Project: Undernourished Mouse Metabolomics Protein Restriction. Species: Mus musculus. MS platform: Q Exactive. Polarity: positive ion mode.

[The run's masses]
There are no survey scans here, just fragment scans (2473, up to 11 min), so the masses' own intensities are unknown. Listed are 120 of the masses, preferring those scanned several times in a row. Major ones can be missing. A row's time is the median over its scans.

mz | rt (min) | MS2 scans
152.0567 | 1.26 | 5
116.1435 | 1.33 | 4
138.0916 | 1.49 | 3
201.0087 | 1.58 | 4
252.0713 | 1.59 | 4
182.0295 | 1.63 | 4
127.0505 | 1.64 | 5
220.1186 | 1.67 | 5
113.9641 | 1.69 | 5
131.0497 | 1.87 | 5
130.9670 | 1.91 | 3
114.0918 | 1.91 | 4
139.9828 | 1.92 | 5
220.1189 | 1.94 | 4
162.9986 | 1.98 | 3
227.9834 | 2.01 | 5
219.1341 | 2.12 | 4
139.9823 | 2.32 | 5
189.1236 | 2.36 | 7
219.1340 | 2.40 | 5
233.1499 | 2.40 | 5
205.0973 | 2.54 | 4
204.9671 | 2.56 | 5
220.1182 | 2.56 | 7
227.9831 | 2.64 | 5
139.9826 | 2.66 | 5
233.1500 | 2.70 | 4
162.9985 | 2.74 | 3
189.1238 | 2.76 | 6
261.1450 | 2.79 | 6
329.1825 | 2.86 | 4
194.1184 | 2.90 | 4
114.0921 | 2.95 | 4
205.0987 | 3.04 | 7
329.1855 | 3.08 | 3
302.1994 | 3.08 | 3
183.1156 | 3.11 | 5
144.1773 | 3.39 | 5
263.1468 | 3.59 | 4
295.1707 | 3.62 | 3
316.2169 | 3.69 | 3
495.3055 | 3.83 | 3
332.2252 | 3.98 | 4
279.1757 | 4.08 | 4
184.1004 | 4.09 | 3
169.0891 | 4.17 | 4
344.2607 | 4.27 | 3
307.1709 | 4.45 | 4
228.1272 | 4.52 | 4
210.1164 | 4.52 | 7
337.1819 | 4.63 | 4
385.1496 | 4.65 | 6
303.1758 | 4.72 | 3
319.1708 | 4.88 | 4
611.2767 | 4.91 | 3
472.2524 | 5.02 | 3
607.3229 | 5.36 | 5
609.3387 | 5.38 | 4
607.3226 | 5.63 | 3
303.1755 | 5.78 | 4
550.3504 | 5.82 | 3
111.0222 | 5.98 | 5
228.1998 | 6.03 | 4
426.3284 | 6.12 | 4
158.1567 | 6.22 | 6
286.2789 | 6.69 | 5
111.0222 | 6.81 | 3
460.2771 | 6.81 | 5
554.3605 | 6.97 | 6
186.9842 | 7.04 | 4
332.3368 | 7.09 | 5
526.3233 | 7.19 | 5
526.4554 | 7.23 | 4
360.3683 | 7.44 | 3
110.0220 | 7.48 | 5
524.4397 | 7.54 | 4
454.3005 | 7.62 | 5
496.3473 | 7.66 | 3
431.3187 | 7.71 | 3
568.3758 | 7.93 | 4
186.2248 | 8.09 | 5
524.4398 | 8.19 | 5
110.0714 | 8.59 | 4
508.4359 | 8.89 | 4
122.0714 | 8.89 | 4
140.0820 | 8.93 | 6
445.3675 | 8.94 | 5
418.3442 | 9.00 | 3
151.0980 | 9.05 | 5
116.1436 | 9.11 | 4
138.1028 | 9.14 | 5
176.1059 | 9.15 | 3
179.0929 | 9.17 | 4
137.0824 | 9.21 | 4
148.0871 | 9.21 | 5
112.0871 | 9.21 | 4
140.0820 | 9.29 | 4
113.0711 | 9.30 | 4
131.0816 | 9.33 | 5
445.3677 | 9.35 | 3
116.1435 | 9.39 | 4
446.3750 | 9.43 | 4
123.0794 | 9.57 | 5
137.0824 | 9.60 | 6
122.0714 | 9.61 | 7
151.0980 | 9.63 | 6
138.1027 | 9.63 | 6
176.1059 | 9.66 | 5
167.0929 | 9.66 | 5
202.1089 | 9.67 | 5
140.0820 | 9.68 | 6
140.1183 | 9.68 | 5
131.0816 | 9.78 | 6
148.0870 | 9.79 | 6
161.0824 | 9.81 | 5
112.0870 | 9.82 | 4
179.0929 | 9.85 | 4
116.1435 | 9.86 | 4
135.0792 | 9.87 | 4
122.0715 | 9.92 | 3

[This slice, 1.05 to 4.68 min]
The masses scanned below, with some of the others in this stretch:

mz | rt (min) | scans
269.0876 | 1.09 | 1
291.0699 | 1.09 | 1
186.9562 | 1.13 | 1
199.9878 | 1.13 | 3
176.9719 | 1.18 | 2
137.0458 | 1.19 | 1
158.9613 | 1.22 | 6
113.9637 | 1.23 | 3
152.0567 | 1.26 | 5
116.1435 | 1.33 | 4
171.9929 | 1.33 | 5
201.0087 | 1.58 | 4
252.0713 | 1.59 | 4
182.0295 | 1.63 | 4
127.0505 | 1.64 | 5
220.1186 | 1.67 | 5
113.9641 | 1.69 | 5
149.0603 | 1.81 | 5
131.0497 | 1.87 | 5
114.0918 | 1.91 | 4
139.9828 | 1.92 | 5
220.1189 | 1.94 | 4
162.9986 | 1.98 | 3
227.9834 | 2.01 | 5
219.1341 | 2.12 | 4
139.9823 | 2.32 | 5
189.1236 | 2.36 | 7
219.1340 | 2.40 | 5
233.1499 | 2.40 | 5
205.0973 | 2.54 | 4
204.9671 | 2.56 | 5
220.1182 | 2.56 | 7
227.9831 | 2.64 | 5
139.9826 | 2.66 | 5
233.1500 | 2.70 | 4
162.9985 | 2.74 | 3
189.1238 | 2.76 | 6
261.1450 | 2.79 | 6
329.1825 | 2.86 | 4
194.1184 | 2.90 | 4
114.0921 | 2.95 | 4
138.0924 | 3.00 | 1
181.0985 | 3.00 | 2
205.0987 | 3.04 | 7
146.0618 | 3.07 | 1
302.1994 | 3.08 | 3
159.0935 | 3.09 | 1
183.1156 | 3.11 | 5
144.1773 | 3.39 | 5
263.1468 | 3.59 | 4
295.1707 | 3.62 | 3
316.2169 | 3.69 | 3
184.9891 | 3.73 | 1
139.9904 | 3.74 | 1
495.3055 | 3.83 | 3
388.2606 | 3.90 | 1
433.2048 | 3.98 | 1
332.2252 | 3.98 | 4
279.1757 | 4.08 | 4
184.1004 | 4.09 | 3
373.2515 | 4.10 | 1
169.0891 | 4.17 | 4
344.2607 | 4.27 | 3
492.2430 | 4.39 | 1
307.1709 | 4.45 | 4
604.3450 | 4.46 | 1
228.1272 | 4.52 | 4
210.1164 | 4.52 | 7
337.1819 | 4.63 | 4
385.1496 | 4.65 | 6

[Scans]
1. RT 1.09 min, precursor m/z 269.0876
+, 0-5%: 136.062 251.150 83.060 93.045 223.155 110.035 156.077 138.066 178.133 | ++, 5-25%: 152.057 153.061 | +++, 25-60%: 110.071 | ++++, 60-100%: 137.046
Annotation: [M+H]+ of C10H12N4O5, probably Inosine, O=c1nc[nH]c2c1ncn2C1OC(CO)C(O)C1O. Confidence 0.85. Likely class: Purine nucleosides.
Structure candidates for C10H12N4O5 [M+H]+, most likely first: Inosine, O=c1nc[nH]c2c1ncn2C1OC(CO)C(O)C1O 0.85 | Allopurinol riboside, OCC1OC(n2ncc3c(O)ncnc32)C(O)C1O 0.07 | not listed 0.08
Peaks: m/z 110.071 C5H8N3+ | m/z 137.046 C5H5N4O+ (*n1cnc2c(=O)nc[nH]c21)

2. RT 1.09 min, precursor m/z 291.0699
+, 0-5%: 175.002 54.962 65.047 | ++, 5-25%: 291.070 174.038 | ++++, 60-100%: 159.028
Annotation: Comes out with scan 1, and the two masses fit one molecule, C10H12N4O5, as [M+H]+ there and [M+Na]+ here. [M+Na]+ of C10H12N4O5, probably Inosine, O=c1nc[nH]c2c1ncn2C1OC(CO)C(O)C1O. Confidence 0.81. Likely class: Purine nucleosides.
Structure candidates for C10H12N4O5 [M+Na]+, most likely first: Inosine, O=c1nc[nH]c2c1ncn2C1OC(CO)C(O)C1O 0.81 | not listed 0.19
Peaks: m/z 159.028 C5H4N4NaO+ | m/z 174.038 C4H6N4O4+• | m/z 291.070 C10H12N4NaO5+ precursor

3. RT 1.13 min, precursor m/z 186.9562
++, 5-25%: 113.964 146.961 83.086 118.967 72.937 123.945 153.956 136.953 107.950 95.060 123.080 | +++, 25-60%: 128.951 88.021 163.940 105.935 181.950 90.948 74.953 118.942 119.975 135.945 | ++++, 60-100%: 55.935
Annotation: Likely inorganic or metal-containing ion. Confidence 0.80.

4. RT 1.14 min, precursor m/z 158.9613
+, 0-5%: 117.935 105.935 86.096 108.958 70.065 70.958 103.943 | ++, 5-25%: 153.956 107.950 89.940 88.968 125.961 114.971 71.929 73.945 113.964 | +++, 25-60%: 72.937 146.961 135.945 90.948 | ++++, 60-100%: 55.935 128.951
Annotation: Likely salt cluster ion. Confidence 0.80.

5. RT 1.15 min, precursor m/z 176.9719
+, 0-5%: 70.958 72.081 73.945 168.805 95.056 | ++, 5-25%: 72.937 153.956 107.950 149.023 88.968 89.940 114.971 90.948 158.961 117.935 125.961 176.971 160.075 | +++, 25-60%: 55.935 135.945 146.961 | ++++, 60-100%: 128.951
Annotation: Likely inorganic or metal-containing ion. Confidence 0.80.

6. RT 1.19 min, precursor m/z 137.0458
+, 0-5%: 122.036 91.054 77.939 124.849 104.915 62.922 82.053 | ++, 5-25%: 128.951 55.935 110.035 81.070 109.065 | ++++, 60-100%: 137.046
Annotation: Ion C5H5N4O+, likely [M+H]+ of C5H4N4O; structure open.

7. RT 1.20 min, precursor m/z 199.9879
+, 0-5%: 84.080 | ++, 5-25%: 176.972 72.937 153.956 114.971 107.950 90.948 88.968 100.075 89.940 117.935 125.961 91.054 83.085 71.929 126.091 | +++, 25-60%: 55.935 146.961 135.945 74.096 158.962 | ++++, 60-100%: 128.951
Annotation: Likely inorganic or metal-containing ion. Confidence 0.80.

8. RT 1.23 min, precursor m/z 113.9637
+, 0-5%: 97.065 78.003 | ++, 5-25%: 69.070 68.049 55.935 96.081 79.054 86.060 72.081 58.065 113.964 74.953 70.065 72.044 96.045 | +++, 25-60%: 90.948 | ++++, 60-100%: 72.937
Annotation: Probably not a sample metabolite as such: iron adduct ion, FeC2H4NO+. Confidence 0.97.

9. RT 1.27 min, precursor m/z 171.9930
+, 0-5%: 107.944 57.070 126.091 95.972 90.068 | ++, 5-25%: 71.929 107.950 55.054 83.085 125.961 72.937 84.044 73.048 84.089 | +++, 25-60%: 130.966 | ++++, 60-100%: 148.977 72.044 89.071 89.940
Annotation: Likely inorganic or metal-containing ion. Confidence 0.80.

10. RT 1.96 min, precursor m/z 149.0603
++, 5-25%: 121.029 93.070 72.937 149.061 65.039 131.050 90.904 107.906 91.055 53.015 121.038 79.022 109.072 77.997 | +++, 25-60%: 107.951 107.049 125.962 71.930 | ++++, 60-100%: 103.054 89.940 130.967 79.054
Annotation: Ion C9H9O2+, likely [M+H]+ of C9H8O2; structure open.

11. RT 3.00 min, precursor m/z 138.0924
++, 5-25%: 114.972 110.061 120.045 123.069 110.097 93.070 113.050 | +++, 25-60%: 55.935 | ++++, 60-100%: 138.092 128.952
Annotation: Ion C8H12NO+, likely [M+H]+ of C8H11NO; structure open. Some main peaks are unassigned, so the spectrum may be mixed.

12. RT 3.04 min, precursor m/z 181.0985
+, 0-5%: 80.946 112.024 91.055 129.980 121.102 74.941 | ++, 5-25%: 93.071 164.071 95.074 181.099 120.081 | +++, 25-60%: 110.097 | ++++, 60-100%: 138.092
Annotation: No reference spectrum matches. Formula: undetermined. Neutral losses: NH3 to 164.071, HNCO to 138.092. By mass alone: 120.081 C8H10N+, 110.097 C7H12N+, 93.071 C7H9+.

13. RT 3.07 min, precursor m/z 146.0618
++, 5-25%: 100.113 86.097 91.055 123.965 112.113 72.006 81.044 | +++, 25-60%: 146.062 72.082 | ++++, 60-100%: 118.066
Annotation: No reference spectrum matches. Formula: undetermined. Neutral losses: CO to 118.066. By mass alone: 72.082 C4H10N+.

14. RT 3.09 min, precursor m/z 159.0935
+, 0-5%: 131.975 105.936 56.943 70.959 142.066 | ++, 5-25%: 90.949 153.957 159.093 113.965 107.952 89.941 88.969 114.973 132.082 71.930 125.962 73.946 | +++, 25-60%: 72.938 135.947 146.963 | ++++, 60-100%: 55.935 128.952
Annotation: Likely inorganic or metal-containing ion. Confidence 0.80.

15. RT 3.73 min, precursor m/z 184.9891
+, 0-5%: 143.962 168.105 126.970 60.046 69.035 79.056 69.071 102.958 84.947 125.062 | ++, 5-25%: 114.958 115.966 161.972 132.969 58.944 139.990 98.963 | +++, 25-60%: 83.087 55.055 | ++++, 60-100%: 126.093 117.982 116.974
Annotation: Likely inorganic or metal-containing ion. Confidence 0.80.

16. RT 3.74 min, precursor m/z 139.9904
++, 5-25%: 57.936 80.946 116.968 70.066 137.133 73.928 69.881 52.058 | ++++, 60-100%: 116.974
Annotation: Likely inorganic or metal-containing ion. Confidence 0.80.

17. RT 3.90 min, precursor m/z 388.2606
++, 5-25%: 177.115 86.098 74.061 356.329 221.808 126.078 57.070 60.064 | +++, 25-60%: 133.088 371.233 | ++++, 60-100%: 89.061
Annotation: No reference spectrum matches. Formula: undetermined. Neutral losses: NH3 to 371.233. By mass alone: 57.070 C4H9+.

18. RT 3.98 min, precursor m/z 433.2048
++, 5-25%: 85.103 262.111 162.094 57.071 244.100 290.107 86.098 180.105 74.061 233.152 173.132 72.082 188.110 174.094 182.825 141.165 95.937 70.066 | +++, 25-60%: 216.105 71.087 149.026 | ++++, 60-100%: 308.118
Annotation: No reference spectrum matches. Formula: undetermined. By mass alone: 173.132 C13H17+, 141.165 C10H21+.

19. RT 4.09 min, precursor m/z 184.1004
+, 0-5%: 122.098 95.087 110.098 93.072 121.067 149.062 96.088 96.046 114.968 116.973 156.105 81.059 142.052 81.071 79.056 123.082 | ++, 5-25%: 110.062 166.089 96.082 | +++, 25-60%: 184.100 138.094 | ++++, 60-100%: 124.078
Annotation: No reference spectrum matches. Formula: undetermined. Neutral losses: H2O to 166.089, CH2O2 to 138.094.

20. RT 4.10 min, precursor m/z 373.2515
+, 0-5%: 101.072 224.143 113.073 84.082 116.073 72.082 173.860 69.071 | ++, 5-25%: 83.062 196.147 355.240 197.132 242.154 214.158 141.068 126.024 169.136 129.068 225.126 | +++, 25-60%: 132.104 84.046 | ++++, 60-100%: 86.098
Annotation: Best ion formula, uncertain: C22H33N2O3+.

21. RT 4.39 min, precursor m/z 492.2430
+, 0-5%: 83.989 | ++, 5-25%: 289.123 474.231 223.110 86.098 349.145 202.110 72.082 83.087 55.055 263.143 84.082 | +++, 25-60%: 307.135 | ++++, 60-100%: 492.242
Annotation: Ion C21H35N5NaO7+, likely [M+Na]+ of C21H35N5O7; structure open. Confidence 0.87. Likely class: Polypeptides. This ion alone may not settle the call.
Peaks: m/z 202.110 C12H14N2O+• | m/z 223.110 C14H16NaO+ | m/z 474.231 C21H33N5NaO6+ (loss of H2O) | m/z 492.242 C21H35N5NaO7+ precursor

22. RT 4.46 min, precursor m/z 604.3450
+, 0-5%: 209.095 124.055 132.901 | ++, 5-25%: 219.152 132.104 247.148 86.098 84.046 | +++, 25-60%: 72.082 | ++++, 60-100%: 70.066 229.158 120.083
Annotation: Best ion formula, uncertain: C29H46N7O7+. This spectrum alone may not be enough to confirm it.

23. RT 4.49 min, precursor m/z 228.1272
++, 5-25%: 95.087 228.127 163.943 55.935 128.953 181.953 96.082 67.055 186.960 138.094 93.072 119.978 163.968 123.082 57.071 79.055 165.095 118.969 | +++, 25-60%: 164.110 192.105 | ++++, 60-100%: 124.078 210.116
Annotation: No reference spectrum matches. Formula: undetermined. Neutral losses: H2O to 210.116, 2 H2O to 192.105, CH2O2 + H2O to 164.110.

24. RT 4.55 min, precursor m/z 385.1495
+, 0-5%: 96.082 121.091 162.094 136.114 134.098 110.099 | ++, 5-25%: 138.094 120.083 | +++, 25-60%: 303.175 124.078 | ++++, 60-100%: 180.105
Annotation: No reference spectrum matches. Ranked ion formulas (unconfirmed): C20H22FN4OS+, score 0.93. Top candidate: [M+H]+ of C20H21FN4OS.

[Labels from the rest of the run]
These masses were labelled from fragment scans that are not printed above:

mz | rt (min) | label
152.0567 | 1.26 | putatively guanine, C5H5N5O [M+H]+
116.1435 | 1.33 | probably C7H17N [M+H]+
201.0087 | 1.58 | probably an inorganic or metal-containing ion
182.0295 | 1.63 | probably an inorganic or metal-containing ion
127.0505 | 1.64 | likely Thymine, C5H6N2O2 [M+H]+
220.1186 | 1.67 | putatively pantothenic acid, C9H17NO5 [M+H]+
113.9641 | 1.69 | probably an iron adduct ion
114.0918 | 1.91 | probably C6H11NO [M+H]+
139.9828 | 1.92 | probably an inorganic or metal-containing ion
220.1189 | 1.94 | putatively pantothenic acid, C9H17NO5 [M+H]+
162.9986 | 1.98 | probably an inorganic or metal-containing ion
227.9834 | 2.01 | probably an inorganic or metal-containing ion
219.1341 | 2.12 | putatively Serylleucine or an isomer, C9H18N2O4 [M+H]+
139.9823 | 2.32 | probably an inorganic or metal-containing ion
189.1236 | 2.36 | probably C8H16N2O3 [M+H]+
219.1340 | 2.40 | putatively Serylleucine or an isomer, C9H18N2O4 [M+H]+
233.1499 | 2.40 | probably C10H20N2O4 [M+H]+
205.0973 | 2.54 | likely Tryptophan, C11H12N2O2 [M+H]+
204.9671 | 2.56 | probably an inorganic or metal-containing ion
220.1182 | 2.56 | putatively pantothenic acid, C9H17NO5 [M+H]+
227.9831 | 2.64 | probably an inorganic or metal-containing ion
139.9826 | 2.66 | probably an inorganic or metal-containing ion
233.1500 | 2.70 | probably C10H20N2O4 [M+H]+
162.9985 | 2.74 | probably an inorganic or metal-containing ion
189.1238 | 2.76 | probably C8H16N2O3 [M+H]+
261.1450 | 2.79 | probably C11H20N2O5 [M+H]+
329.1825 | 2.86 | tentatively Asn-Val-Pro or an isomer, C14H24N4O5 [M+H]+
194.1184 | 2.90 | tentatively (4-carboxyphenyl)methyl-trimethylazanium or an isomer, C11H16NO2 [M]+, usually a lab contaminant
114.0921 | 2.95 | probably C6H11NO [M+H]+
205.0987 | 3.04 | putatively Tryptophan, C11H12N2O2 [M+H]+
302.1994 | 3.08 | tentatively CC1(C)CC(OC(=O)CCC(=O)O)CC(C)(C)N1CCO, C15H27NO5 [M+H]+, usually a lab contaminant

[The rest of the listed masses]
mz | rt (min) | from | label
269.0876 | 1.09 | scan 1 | likely Inosine, C10H12N4O5 [M+H]+
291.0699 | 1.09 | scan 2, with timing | probably [M+Na]+ of the molecule that gives 269.0876 (likely Inosine)
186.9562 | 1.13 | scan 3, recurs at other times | probably an inorganic or metal-containing ion (perhaps background, or a peak's tail)
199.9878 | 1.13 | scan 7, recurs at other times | probably an inorganic or metal-containing ion (perhaps background, or a peak's tail)
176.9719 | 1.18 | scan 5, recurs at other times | probably an inorganic or metal-containing ion (perhaps background, or a peak's tail)
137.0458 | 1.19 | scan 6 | probably C5H4N4O [M+H]+
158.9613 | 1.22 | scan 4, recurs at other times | probably a salt cluster ion (perhaps background, or a peak's tail)
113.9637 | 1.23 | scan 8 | probably an iron adduct ion
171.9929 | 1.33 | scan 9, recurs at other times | probably an inorganic or metal-containing ion (perhaps background, or a peak's tail)
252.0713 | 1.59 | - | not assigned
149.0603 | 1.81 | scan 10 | probably C9H8O2 [M+H]+
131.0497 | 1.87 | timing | probably [M+H-H2O]+ of the molecule that gives 149.0603 (C9H8O2)
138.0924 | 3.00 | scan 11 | probably C8H11NO [M+H]+ (the spectrum may be mixed)
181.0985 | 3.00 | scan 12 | not assigned
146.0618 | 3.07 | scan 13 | not assigned
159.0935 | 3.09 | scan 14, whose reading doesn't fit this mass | not assigned
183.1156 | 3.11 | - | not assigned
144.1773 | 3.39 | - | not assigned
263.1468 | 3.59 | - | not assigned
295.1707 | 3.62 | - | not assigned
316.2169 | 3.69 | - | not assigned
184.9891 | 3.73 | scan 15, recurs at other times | probably an inorganic or metal-containing ion (perhaps background, or a peak's tail)
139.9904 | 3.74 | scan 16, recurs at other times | probably an inorganic or metal-containing ion (perhaps background, or a peak's tail)
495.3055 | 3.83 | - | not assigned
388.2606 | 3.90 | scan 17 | not assigned
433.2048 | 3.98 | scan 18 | not assigned
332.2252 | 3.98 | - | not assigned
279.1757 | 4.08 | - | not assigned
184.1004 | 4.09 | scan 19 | not assigned
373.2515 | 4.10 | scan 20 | tentatively C22H33N2O3+
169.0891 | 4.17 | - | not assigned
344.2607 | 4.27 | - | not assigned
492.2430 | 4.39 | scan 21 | probably C21H35N5O7 [M+Na]+
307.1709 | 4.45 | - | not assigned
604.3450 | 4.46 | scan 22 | tentatively C29H46N7O7+
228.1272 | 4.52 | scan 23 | not assigned
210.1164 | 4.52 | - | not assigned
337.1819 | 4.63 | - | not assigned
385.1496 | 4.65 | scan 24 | not assigned

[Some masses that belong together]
- At 1.09 min, 2 masses probably come from one molecule, likely Inosine (C10H12N4O5): 269.0876 [M+H]+ and 291.0699 [M+Na]+.
- At 1.81 min, 2 masses probably come from one molecule, C9H8O2: 149.0603 [M+H]+ and 131.0497 [M+H-H2O]+.